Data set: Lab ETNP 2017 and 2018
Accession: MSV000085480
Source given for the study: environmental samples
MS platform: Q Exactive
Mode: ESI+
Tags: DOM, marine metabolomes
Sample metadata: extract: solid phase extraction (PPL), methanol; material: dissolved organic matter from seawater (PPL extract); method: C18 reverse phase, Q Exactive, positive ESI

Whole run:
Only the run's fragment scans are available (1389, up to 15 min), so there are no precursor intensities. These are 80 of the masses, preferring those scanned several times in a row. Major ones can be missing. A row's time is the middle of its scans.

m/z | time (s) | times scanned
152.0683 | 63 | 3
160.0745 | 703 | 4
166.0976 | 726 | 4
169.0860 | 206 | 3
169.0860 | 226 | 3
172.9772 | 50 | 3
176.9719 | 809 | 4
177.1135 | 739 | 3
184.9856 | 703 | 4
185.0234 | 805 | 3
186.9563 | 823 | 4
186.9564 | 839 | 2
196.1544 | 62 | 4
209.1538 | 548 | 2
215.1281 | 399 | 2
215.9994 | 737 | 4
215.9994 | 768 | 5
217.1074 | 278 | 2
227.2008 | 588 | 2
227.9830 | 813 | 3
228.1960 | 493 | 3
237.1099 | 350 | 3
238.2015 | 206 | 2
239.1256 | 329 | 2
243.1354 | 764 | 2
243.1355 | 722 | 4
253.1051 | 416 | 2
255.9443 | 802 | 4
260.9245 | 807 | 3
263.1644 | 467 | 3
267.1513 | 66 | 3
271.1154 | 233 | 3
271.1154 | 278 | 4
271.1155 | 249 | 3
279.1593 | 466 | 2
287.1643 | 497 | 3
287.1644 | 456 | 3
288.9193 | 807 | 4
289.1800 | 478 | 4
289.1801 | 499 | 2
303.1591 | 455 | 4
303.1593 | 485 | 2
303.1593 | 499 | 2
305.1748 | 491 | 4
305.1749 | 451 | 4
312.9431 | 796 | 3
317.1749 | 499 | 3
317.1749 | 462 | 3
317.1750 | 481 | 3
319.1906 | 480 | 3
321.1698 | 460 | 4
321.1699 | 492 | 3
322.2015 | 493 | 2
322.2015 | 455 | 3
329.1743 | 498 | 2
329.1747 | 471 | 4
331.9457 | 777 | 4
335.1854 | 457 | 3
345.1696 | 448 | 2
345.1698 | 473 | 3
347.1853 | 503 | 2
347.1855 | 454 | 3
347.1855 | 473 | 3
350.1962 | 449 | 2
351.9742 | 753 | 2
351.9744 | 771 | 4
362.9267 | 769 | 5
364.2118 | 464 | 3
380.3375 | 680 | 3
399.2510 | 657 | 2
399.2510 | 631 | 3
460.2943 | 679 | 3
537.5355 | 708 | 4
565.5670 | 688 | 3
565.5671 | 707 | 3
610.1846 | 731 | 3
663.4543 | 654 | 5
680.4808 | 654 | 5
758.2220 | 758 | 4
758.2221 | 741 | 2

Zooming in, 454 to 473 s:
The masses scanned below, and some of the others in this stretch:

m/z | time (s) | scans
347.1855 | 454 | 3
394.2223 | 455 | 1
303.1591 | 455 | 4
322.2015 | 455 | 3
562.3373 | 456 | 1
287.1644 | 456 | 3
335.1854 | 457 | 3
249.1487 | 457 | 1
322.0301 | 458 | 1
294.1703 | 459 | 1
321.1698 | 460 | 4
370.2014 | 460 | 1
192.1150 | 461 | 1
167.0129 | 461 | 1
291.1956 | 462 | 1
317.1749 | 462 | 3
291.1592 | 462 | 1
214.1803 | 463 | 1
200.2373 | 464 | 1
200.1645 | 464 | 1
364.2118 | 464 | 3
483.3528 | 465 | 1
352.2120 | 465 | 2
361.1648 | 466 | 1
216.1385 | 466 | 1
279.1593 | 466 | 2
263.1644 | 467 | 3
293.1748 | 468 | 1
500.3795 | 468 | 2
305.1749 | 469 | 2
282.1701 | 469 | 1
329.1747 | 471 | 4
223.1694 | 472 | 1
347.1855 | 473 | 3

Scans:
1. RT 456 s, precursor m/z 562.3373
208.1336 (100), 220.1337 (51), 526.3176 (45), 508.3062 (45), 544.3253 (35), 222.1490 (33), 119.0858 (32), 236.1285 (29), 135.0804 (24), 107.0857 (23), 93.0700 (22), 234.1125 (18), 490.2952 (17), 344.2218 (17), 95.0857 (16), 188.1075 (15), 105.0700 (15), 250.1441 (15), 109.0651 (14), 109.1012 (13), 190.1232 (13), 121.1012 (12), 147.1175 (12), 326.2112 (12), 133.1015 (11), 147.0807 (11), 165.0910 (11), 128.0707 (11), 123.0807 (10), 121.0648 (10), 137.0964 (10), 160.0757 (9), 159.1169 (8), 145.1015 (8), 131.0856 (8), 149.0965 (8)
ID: The ion is C31H48NO8+. Confidence 0.99.
Assigned peaks:
- 526.3176 C31H44NO6+ loss of 2 H2O
- 508.3062 C31H42NO5+ loss of 3 H2O
- 490.2952 C31H40NO4+
- 344.2218 C21H30NO3+
- 326.2112 C21H28NO2+
- 250.1441 C14H20NO3+
- 236.1285 C13H18NO3+
- 234.1125 C13H16NO3+
- 222.1490 C13H20NO2+
- 220.1337 C13H18NO2+
- 208.1336 C12H18NO2+
- 190.1232 C12H16NO+
- 188.1075 C12H14NO+
- 165.0910 C10H13O2+
- 160.0757 C10H10NO+
- 159.1169 C12H15+
- 149.0965 C10H13O+
- 147.1175 C11H15+
- 147.0807 C10H11O+
- 145.1015 C11H13+
- 137.0964 C9H13O+
- 135.0804 C9H11O+
- 133.1015 C10H13+
- 131.0856 C10H11+
- 128.0707 C6H10NO2+
- 123.0807 C8H11O+
- 121.1012 C9H13+
- 121.0648 C8H9O+
- 119.0858 C9H11+
- 109.1012 C8H13+
- 109.0651 C7H9O+
- 107.0857 C8H11+
- 105.0700 C8H9+
- 95.0857 C7H11+
- 93.0700 C7H9+

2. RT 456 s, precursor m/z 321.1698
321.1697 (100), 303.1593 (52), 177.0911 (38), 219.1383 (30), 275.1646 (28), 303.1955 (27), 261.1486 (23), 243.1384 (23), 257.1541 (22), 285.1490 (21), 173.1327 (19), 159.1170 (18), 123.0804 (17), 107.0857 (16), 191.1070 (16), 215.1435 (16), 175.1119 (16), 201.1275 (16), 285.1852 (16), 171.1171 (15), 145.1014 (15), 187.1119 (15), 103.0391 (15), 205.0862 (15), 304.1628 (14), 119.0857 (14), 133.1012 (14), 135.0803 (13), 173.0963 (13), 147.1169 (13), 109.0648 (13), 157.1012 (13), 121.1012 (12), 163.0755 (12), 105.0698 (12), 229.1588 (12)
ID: Ion C18H25O5+, likely [M+H]+ of C18H24O5; structure open. Confidence 0.88.
Assigned peaks:
- 321.1697 C18H25O5+ precursor
- 303.1593 C18H23O4+ loss of H2O
- 285.1490 C18H21O3+ loss of 2 H2O
- 275.1646 C17H23O3+ loss of CH2O2
- 261.1486 C16H21O3+ loss of C2H4O2
- 257.1541 C17H21O2+ loss of CH2O2 + H2O
- 243.1384 C16H19O2+ loss of C2H6O3
- 229.1588 C16H21O+ loss of C2H4O4
- 219.1383 C14H19O2+
- 215.1435 C15H19O+
- 205.0862 C12H13O3+
- 201.1275 C14H17O+
- 191.1070 C12H15O2+
- 187.1119 C13H15O+
- 177.0911 C11H13O2+
- 175.1119 C12H15O+
- 173.1327 C13H17+
- 173.0963 C12H13O+
- 171.1171 C13H15+
- 163.0755 C10H11O2+
- 159.1170 C12H15+
- 157.1012 C12H13+
- 147.1169 C11H15+
- 145.1014 C11H13+
- 135.0803 C9H11O+
- 133.1012 C10H13+
- 123.0804 C8H11O+
- 121.1012 C9H13+
- 119.0857 C9H11+
- 109.0648 C7H9O+
- 107.0857 C8H11+
- 105.0698 C8H9+
- 103.0391 C4H7O3+

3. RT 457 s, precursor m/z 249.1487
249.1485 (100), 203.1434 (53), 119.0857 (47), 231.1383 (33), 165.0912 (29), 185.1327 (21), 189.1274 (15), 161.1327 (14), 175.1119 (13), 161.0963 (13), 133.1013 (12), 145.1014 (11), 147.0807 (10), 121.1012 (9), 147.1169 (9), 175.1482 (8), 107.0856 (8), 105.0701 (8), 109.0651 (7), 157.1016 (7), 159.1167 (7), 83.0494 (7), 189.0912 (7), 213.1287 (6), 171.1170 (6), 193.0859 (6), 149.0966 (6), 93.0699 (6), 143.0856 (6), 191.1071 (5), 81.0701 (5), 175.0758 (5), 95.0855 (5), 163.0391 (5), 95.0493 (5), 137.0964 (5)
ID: Ion C15H21O3+, likely [M+H]+ of C15H20O3; structure open. Confidence 0.79.
Assigned peaks:
- 249.1485 C15H21O3+ precursor
- 231.1383 C15H19O2+ loss of H2O
- 213.1287 C15H17O+ loss of 2 H2O
- 203.1434 C14H19O+ loss of CH2O2
- 193.0859 C11H13O3+ loss of C4H8
- 191.1071 C12H15O2+ loss of C3H6O
- 189.1274 C13H17O+ loss of C2H4O2
- 189.0912 C12H13O2+ loss of C3H8O
- 185.1327 C14H17+ loss of CH2O2 + H2O
- 175.1482 C13H19+ loss of C2H2O3
- 175.1119 C12H15O+ loss of C3H6O2
- 175.0758 C11H11O2+ loss of C4H10O
- 171.1170 C13H15+ loss of C2H6O3
- 165.0912 C10H13O2+ loss of C5H8O
- 163.0391 C9H7O3+ loss of C6H14
- 161.1327 C12H17+ loss of C3H4O3
- 161.0963 C11H13O+ loss of C4H8O2
- 159.1167 C12H15+ loss of C3H6O3
- 157.1016 C12H13+ loss of C3H8O3
- 149.0966 C10H13O+
- 147.1169 C11H15+
- 147.0807 C10H11O+
- 145.1014 C11H13+
- 143.0856 C11H11+
- 137.0964 C9H13O+
- 133.1013 C10H13+
- 121.1012 C9H13+
- 119.0857 C9H11+
- 109.0651 C7H9O+
- 107.0856 C8H11+
- 105.0701 C8H9+
- 95.0855 C7H11+
- 95.0493 C6H7O+
- 93.0699 C7H9+
- 83.0494 C5H7O+
- 81.0701 C6H9+

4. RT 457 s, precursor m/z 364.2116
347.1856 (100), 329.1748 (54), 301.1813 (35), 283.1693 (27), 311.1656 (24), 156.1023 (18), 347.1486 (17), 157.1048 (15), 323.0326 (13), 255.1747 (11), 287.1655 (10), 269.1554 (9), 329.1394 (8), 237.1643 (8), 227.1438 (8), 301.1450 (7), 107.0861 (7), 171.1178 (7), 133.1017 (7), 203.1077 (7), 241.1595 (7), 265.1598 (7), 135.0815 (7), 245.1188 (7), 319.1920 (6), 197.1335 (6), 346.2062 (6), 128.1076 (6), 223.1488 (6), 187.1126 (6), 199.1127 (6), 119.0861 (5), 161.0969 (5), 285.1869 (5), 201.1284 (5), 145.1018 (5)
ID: The ion is C20H30NO5+. Confidence 1.00.
Assigned peaks:
- 347.1856 C20H27O5+ loss of NH3
- 329.1748 C20H25O4+ loss of H2O + NH3
- 319.1920 C19H27O4+ loss of CH3NO
- 311.1656 C20H23O3+ loss of 2 H2O + NH3
- 301.1813 C19H25O3+ loss of CH5NO2
- 301.1450 C18H21O4+
- 287.1655 C18H23O3+ loss of C2H7NO2
- 283.1693 C19H23O2+
- 265.1598 C19H21O+
- 255.1747 C18H23O+
- 241.1595 C17H21O+
- 237.1643 C18H21+
- 227.1438 C16H19O+
- 223.1488 C17H19+
- 203.1077 C13H15O2+
- 201.1284 C14H17O+
- 199.1127 C14H15O+
- 197.1335 C15H17+
- 187.1126 C13H15O+
- 171.1178 C13H15+
- 161.0969 C11H13O+
- 156.1023 C8H14NO2+
- 145.1018 C11H13+
- 135.0815 C9H11O+
- 133.1017 C10H13+
- 119.0861 C9H11+
- 107.0861 C8H11+

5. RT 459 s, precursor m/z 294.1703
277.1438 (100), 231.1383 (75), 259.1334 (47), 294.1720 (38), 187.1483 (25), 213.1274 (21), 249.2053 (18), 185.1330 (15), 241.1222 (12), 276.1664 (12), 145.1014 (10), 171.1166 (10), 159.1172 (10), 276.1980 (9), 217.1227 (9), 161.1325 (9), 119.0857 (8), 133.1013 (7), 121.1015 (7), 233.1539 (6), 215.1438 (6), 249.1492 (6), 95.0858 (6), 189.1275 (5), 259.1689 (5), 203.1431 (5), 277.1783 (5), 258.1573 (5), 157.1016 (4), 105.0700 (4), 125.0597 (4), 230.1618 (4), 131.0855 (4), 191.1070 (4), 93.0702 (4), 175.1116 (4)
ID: Ion C16H24NO4+, likely [M+NH4]+ of C16H20O4; structure open. Confidence 0.99.
Assigned peaks:
- 294.1720 C16H24NO4+ precursor
- 277.1438 C16H21O4+ loss of NH3
- 259.1334 C16H19O3+ loss of H2O + NH3
- 249.1492 C15H21O3+ loss of CH3NO
- 241.1222 C16H17O2+ loss of 2 H2O + NH3
- 233.1539 C15H21O2+ loss of CH3NO2
- 231.1383 C15H19O2+ loss of CH5NO2
- 217.1227 C14H17O2+ loss of C2H7NO2
- 215.1438 C15H19O+ loss of CH5NO3
- 213.1274 C15H17O+
- 203.1431 C14H19O+ loss of C2H5NO3
- 191.1070 C12H15O2+
- 189.1275 C13H17O+
- 187.1483 C14H19+
- 185.1330 C14H17+
- 171.1166 C13H15+
- 161.1325 C12H17+
- 159.1172 C12H15+
- 157.1016 C12H13+
- 145.1014 C11H13+
- 133.1013 C10H13+
- 131.0855 C10H11+
- 125.0597 C7H9O2+
- 121.1015 C9H13+
- 119.0857 C9H11+
- 105.0700 C8H9+
- 95.0858 C7H11+

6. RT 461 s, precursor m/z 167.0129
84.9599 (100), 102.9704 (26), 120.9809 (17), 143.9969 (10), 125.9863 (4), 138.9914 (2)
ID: Reads as inorganic or metal-containing ion. Confidence 0.80.

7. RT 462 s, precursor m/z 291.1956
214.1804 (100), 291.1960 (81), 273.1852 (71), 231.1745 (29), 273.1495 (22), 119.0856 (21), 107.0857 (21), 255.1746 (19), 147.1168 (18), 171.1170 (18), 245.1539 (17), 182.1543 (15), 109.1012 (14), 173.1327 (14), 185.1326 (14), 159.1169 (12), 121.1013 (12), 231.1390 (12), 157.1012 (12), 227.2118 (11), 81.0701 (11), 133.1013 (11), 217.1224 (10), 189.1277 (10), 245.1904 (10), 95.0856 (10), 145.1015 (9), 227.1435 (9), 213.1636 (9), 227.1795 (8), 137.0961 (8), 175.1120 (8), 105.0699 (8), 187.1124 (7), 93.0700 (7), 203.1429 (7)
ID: Ion C18H27O3+, likely [M+H]+ of C18H26O3; structure open. Confidence 0.89.
Assigned peaks:
- 291.1960 C18H27O3+ precursor
- 273.1852 C18H25O2+ loss of H2O
- 255.1746 C18H23O+ loss of 2 H2O
- 245.1904 C17H25O+ loss of CH2O2
- 245.1539 C16H21O2+ loss of C2H6O
- 231.1745 C16H23O+ loss of C2H4O2
- 231.1390 C15H19O2+ loss of C3H8O
- 227.1795 C17H23+ loss of CH2O2 + H2O
- 227.1435 C16H19O+
- 217.1224 C14H17O2+ loss of C4H10O
- 213.1636 C16H21+ loss of C2H6O3
- 203.1429 C14H19O+ loss of C4H8O2
- 189.1277 C13H17O+
- 187.1124 C13H15O+
- 185.1326 C14H17+
- 175.1120 C12H15O+
- 173.1327 C13H17+
- 171.1170 C13H15+
- 159.1169 C12H15+
- 157.1012 C12H13+
- 147.1168 C11H15+
- 145.1015 C11H13+
- 137.0961 C9H13O+
- 133.1013 C10H13+
- 121.1013 C9H13+
- 119.0856 C9H11+
- 109.1012 C8H13+
- 107.0857 C8H11+
- 105.0699 C8H9+
- 95.0856 C7H11+
- 93.0700 C7H9+
- 81.0701 C6H9+

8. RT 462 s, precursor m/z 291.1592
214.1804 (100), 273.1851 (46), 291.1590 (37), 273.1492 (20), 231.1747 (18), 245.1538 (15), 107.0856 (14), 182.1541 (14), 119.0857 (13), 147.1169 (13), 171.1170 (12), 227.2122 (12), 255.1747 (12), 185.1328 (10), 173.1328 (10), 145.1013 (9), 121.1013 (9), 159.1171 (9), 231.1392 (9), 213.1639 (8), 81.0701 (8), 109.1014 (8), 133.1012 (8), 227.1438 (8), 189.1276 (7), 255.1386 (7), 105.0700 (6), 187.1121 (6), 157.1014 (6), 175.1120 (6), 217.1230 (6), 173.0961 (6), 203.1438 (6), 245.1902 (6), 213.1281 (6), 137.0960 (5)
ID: The ion is C17H23O4+.

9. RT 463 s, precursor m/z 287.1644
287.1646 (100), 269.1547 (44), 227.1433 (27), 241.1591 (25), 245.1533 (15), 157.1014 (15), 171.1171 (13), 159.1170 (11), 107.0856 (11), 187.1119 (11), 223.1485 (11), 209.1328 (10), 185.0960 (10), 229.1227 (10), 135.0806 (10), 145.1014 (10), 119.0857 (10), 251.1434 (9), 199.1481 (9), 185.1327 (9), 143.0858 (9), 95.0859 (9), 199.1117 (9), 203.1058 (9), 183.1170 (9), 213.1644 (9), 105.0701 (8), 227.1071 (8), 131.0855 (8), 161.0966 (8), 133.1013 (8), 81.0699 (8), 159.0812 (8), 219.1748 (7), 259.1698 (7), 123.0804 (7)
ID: The ion is C18H23O3+. Confidence 1.00.
Assigned peaks:
- 287.1646 C18H23O3+ precursor
- 269.1547 C18H21O2+ loss of H2O
- 259.1698 C17H23O2+ loss of CO
- 251.1434 C18H19O+ loss of 2 H2O
- 245.1533 C16H21O2+ loss of C2H2O
- 241.1591 C17H21O+ loss of CH2O2
- 229.1227 C15H17O2+ loss of C3H6O
- 227.1433 C16H19O+ loss of C2H4O2
- 227.1071 C15H15O2+ loss of C3H8O
- 223.1485 C17H19+ loss of CH2O2 + H2O
- 213.1644 C16H21+ loss of C2H2O3
- 209.1328 C16H17+ loss of C2H6O3
- 199.1481 C15H19+ loss of C3H4O3
- 199.1117 C14H15O+ loss of C4H8O2
- 187.1119 C13H15O+
- 185.1327 C14H17+
- 185.0960 C13H13O+
- 183.1170 C14H15+
- 171.1171 C13H15+
- 161.0966 C11H13O+
- 159.1170 C12H15+
- 159.0812 C11H11O+
- 157.1014 C12H13+
- 145.1014 C11H13+
- 143.0858 C11H11+
- 135.0806 C9H11O+
- 133.1013 C10H13+
- 131.0855 C10H11+
- 123.0804 C8H11O+
- 119.0857 C9H11+
- 107.0856 C8H11+
- 105.0701 C8H9+
- 95.0859 C7H11+
- 81.0699 C6H9+

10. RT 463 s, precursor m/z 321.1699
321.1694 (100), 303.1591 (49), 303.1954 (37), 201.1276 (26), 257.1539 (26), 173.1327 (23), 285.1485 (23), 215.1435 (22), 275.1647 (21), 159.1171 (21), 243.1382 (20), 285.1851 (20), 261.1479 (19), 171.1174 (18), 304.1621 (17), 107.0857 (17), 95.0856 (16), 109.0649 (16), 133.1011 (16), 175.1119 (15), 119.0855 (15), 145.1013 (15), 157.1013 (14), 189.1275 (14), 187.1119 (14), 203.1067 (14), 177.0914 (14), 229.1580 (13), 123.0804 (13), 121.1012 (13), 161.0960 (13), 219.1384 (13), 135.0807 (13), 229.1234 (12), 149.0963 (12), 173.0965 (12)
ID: Ion C18H25O5+, likely [M+H]+ of C18H24O5; structure open. Confidence 0.89.
Assigned peaks:
- 321.1694 C18H25O5+ precursor
- 303.1591 C18H23O4+ loss of H2O
- 285.1485 C18H21O3+ loss of 2 H2O
- 275.1647 C17H23O3+ loss of CH2O2
- 261.1479 C16H21O3+ loss of C2H4O2
- 257.1539 C17H21O2+ loss of CH2O2 + H2O
- 243.1382 C16H19O2+ loss of C2H6O3
- 229.1580 C16H21O+ loss of C2H4O4
- 229.1234 C15H17O2+ loss of C3H8O3
- 219.1384 C14H19O2+
- 215.1435 C15H19O+
- 203.1067 C13H15O2+
- 201.1276 C14H17O+
- 189.1275 C13H17O+
- 187.1119 C13H15O+
- 177.0914 C11H13O2+
- 175.1119 C12H15O+
- 173.1327 C13H17+
- 173.0965 C12H13O+
- 171.1174 C13H15+
- 161.0960 C11H13O+
- 159.1171 C12H15+
- 157.1013 C12H13+
- 149.0963 C10H13O+
- 145.1013 C11H13+
- 135.0807 C9H11O+
- 133.1011 C10H13+
- 123.0804 C8H11O+
- 121.1012 C9H13+
- 119.0855 C9H11+
- 109.0649 C7H9O+
- 107.0857 C8H11+
- 95.0856 C7H11+

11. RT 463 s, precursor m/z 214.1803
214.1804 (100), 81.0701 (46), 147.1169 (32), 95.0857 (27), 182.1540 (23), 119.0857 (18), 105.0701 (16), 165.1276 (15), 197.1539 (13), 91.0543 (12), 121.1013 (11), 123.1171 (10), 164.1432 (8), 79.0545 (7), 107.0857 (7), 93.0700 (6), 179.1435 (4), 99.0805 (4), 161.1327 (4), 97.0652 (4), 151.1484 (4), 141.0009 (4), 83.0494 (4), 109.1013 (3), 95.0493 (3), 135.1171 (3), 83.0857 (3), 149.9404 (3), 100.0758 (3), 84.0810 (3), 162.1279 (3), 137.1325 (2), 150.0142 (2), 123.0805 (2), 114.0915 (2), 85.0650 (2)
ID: The ion is C12H24NO2+. Confidence 1.00.
Assigned peaks:
- 214.1804 C12H24NO2+ precursor
- 197.1539 C12H21O2+ loss of NH3
- 182.1540 C11H20NO+ loss of CH4O
- 179.1435 C12H19O+ loss of H2O + NH3
- 165.1276 C11H17O+
- 164.1432 C11H18N+
- 162.1279 C11H16N+
- 161.1327 C12H17+ loss of 2 H2O + NH3
- 151.1484 C11H19+ loss of CH5NO2
- 147.1169 C11H15+
- 137.1325 C10H17+ loss of C2H7NO2
- 135.1171 C10H15+
- 123.1171 C9H15+ loss of C3H9NO2
- 121.1013 C9H13+
- 119.0857 C9H11+
- 114.0915 C6H12NO+
- 109.1013 C8H13+
- 107.0857 C8H11+
- 105.0701 C8H9+
- 100.0758 C5H10NO+
- 99.0805 C6H11O+
- 97.0652 C6H9O+
- 95.0857 C7H11+
- 95.0493 C6H7O+
- 93.0700 C7H9+
- 91.0543 C7H7+
- 85.0650 C5H9O+
- 84.0810 C5H10N+
- 83.0857 C6H11+
- 83.0494 C5H7O+
- 81.0701 C6H9+
- 79.0545 C6H7+

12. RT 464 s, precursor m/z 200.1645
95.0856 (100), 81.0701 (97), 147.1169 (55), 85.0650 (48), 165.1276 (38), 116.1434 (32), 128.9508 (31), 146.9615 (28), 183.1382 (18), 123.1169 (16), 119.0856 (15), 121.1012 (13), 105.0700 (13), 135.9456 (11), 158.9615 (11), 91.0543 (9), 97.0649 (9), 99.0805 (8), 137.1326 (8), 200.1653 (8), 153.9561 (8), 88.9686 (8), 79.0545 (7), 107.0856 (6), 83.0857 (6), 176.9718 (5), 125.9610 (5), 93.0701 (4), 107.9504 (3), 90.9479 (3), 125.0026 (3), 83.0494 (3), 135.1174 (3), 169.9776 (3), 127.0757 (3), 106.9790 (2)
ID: The ion is C11H22NO2+. Confidence 0.96.
Assigned peaks:
- 200.1653 C11H22NO2+ precursor
- 183.1382 C11H19O2+ loss of NH3
- 165.1276 C11H17O+ loss of H2O + NH3
- 147.1169 C11H15+ loss of 2 H2O + NH3
- 137.1326 C10H17+ loss of CH5NO2
- 123.1169 C9H15+ loss of C2H7NO2
- 121.1012 C9H13+
- 119.0856 C9H11+
- 116.1434 C7H18N+ loss of C4H4O2
- 107.0856 C8H11+
- 105.0700 C8H9+
- 99.0805 C6H11O+
- 97.0649 C6H9O+
- 95.0856 C7H11+
- 91.0543 C7H7+
- 85.0650 C5H9O+
- 83.0857 C6H11+
- 81.0701 C6H9+
- 79.0545 C6H7+

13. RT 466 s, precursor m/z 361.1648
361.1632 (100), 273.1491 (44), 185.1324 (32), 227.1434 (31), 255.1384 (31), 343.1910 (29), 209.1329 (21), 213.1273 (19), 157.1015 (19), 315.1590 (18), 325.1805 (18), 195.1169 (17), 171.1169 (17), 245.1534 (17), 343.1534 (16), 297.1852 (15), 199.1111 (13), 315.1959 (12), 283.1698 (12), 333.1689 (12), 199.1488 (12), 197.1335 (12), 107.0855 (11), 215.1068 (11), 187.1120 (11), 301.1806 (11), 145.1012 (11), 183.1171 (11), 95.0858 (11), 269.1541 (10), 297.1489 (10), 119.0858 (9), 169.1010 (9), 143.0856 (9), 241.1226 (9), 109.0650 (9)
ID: The ion is C20H25O6+. Confidence 1.00.
Assigned peaks:
- 361.1632 C20H25O6+ precursor
- 343.1534 C20H23O5+ loss of H2O
- 333.1689 C19H25O5+ loss of CO
- 315.1590 C19H23O4+ loss of CH2O2
- 297.1489 C19H21O3+ loss of CH2O2 + H2O
- 283.1698 C19H23O2+ loss of CH2O4
- 273.1491 C17H21O3+ loss of C3H4O3
- 269.1541 C18H21O2+ loss of C2H4O4
- 255.1384 C17H19O2+
- 245.1534 C16H21O2+
- 241.1226 C16H17O2+
- 227.1434 C16H19O+
- 215.1068 C14H15O2+
- 213.1273 C15H17O+
- 209.1329 C16H17+
- 199.1488 C15H19+
- 199.1111 C14H15O+
- 197.1335 C15H17+
- 195.1169 C15H15+
- 187.1120 C13H15O+
- 185.1324 C14H17+
- 183.1171 C14H15+
- 171.1169 C13H15+
- 169.1010 C13H13+
- 157.1015 C12H13+
- 145.1012 C11H13+
- 143.0856 C11H11+
- 119.0858 C9H11+
- 109.0650 C7H9O+
- 107.0855 C8H11+
- 95.0858 C7H11+

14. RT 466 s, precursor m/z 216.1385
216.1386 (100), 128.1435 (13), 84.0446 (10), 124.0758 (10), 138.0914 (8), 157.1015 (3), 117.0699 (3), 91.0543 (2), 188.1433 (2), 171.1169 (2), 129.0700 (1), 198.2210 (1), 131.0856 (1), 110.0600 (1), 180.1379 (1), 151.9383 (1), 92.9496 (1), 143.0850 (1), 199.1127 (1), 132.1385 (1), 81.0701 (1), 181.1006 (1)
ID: Ion C14H18NO+, likely [M+H]+ of C14H17NO; structure open. Confidence 0.84.
Ranked candidates for C14H17NO [M+H]+:
- 5-benzyl-1,2,5,6,7,8-hexahydropyrrolizin-3-one, O=C1CCC2CCC(Cc3ccccc3)N12 (0.45)
- not listed (0.55)
Assigned peaks:
- 216.1386 C14H18NO+ precursor
- 199.1127 C14H15O+ loss of NH3
- 188.1433 C13H18N+ loss of CO
- 181.1006 C14H13+ loss of H2O + NH3
- 171.1169 C13H15+ loss of CH3NO
- 157.1015 C12H13+ loss of C2H5NO
- 143.0850 C11H11+ loss of C3H7NO
- 138.0914 C8H12NO+ loss of C6H6
- 131.0856 C10H11+ loss of C4H7NO
- 129.0700 C10H9+ loss of C4H9NO
- 124.0758 C7H10NO+ loss of C7H8
- 117.0699 C9H9+ loss of C5H9NO
- 110.0600 C6H8NO+
- 91.0543 C7H7+
- 84.0446 C4H6NO+
- 81.0701 C6H9+

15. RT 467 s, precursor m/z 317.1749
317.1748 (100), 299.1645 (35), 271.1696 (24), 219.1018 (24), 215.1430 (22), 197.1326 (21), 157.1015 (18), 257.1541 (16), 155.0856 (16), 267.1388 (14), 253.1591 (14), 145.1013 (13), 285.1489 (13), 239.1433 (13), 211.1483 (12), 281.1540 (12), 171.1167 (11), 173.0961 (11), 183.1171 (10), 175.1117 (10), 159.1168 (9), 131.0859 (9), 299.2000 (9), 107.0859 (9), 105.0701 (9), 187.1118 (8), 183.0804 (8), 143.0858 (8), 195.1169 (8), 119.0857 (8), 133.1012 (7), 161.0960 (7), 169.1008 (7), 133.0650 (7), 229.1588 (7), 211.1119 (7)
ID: The ion is C19H25O4+. Confidence 1.00.
Assigned peaks:
- 317.1748 C19H25O4+ precursor
- 299.1645 C19H23O3+ loss of H2O
- 285.1489 C18H21O3+ loss of CH4O
- 281.1540 C19H21O2+ loss of 2 H2O
- 271.1696 C18H23O2+ loss of CH2O2
- 267.1388 C18H19O2+
- 257.1541 C17H21O2+ loss of C2H4O2
- 253.1591 C18H21O+ loss of CH2O2 + H2O
- 239.1433 C17H19O+ loss of C2H6O3
- 229.1588 C16H21O+ loss of C3H4O3
- 219.1018 C13H15O3+ loss of C6H10O
- 215.1430 C15H19O+
- 211.1483 C16H19+
- 211.1119 C15H15O+
- 197.1326 C15H17+
- 195.1169 C15H15+
- 187.1118 C13H15O+
- 183.1171 C14H15+
- 183.0804 C13H11O+
- 175.1117 C12H15O+
- 173.0961 C12H13O+
- 171.1167 C13H15+
- 169.1008 C13H13+
- 161.0960 C11H13O+
- 159.1168 C12H15+
- 157.1015 C12H13+
- 155.0856 C12H11+
- 145.1013 C11H13+
- 143.0858 C11H11+
- 133.1012 C10H13+
- 133.0650 C9H9O+
- 131.0859 C10H11+
- 119.0857 C9H11+
- 107.0859 C8H11+
- 105.0701 C8H9+

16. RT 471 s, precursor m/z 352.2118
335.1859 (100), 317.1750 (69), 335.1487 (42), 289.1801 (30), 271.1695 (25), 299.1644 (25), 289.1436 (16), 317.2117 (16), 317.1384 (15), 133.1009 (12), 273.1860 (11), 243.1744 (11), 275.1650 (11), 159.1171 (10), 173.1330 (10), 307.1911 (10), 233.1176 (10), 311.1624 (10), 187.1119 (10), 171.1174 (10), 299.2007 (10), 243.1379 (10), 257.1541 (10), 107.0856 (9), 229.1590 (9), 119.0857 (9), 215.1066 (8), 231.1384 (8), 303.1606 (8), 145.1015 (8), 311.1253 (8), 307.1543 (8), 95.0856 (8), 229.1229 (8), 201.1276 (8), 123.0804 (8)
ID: Ion C19H30NO5+, likely [M+NH4]+ of C19H26O5; structure open. Confidence 0.96.
Assigned peaks:
- 335.1859 C19H27O5+ loss of NH3
- 317.1750 C19H25O4+ loss of H2O + NH3
- 307.1911 C18H27O4+ loss of CH3NO
- 307.1543 C17H23O5+ loss of C2H7N
- 303.1606 C18H23O4+
- 299.1644 C19H23O3+ loss of 2 H2O + NH3
- 289.1801 C18H25O3+ loss of CH5NO2
- 289.1436 C17H21O4+
- 275.1650 C17H23O3+ loss of C2H7NO2
- 273.1860 C18H25O2+ loss of CH5NO3
- 271.1695 C18H23O2+
- 257.1541 C17H21O2+
- 243.1744 C17H23O+
- 243.1379 C16H19O2+
- 233.1176 C14H17O3+
- 231.1384 C15H19O2+
- 229.1590 C16H21O+
- 201.1276 C14H17O+
- 187.1119 C13H15O+
- 173.1330 C13H17+
- 171.1174 C13H15+
- 159.1171 C12H15+
- 145.1015 C11H13+
- 133.1009 C10H13+
- 123.0804 C8H11O+
- 119.0857 C9H11+
- 107.0856 C8H11+
- 95.0856 C7H11+

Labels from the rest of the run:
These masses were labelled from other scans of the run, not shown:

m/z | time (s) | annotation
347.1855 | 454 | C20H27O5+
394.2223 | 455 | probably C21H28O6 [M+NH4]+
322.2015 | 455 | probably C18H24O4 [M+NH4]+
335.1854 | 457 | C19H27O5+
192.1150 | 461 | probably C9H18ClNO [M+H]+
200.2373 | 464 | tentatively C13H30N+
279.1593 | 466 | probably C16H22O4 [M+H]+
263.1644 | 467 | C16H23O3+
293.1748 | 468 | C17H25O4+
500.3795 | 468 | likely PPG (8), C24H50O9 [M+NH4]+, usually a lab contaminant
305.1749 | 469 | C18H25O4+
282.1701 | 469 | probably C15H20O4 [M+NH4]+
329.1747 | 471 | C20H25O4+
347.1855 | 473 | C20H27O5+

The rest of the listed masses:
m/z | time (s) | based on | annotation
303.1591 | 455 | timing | probably [M+H-H2O]+ of the molecule that gives 321.1698 (C18H24O5)
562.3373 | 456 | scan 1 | C31H48NO8+
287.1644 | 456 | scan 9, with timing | probably [M+H-H2O]+ of the molecule that gives 322.2015 (C18H24O4)
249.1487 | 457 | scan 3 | probably C15H20O3 [M+H]+
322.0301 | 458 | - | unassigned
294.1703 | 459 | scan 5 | probably C16H20O4 [M+NH4]+
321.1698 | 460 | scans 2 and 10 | probably C18H24O5 [M+H]+
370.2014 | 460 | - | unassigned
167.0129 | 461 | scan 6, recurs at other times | probably an inorganic or metal-containing ion (perhaps background, or a peak's tail)
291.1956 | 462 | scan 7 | probably C18H26O3 [M+H]+
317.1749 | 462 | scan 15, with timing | probably [M+H-H2O]+ of the molecule that gives 352.2120 (C19H26O5)
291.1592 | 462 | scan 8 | probably C17H23O4+
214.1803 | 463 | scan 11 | C12H24NO2+
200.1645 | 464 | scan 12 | C11H22NO2+
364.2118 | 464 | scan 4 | C20H30NO5+
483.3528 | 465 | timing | probably [M+H]+ of the molecule that gives 500.3795 (likely PPG (8)), usually a lab contaminant
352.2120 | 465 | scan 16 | probably C19H26O5 [M+NH4]+
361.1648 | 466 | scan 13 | C20H25O6+
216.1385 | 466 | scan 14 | probably C14H17NO [M+H]+
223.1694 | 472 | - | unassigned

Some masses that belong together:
- At 455 s, 2 masses probably come from one molecule, C18H24O4: 322.2015 [M+NH4]+ and 287.1644 [M+H-H2O]+.
- At 460 s, 2 masses probably come from one molecule, C18H24O5: 321.1698 [M+H]+ and 303.1591 [M+H-H2O]+.
- At 465 s, 2 masses probably come from one molecule, C19H26O5: 352.2120 [M+NH4]+ and 317.1749 [M+H-H2O]+.
- At 468 s, 2 masses probably come from one molecule, likely PPG (8) (C24H50O9), usually a lab contaminant: 500.3795 [M+NH4]+ and 483.3528 [M+H]+.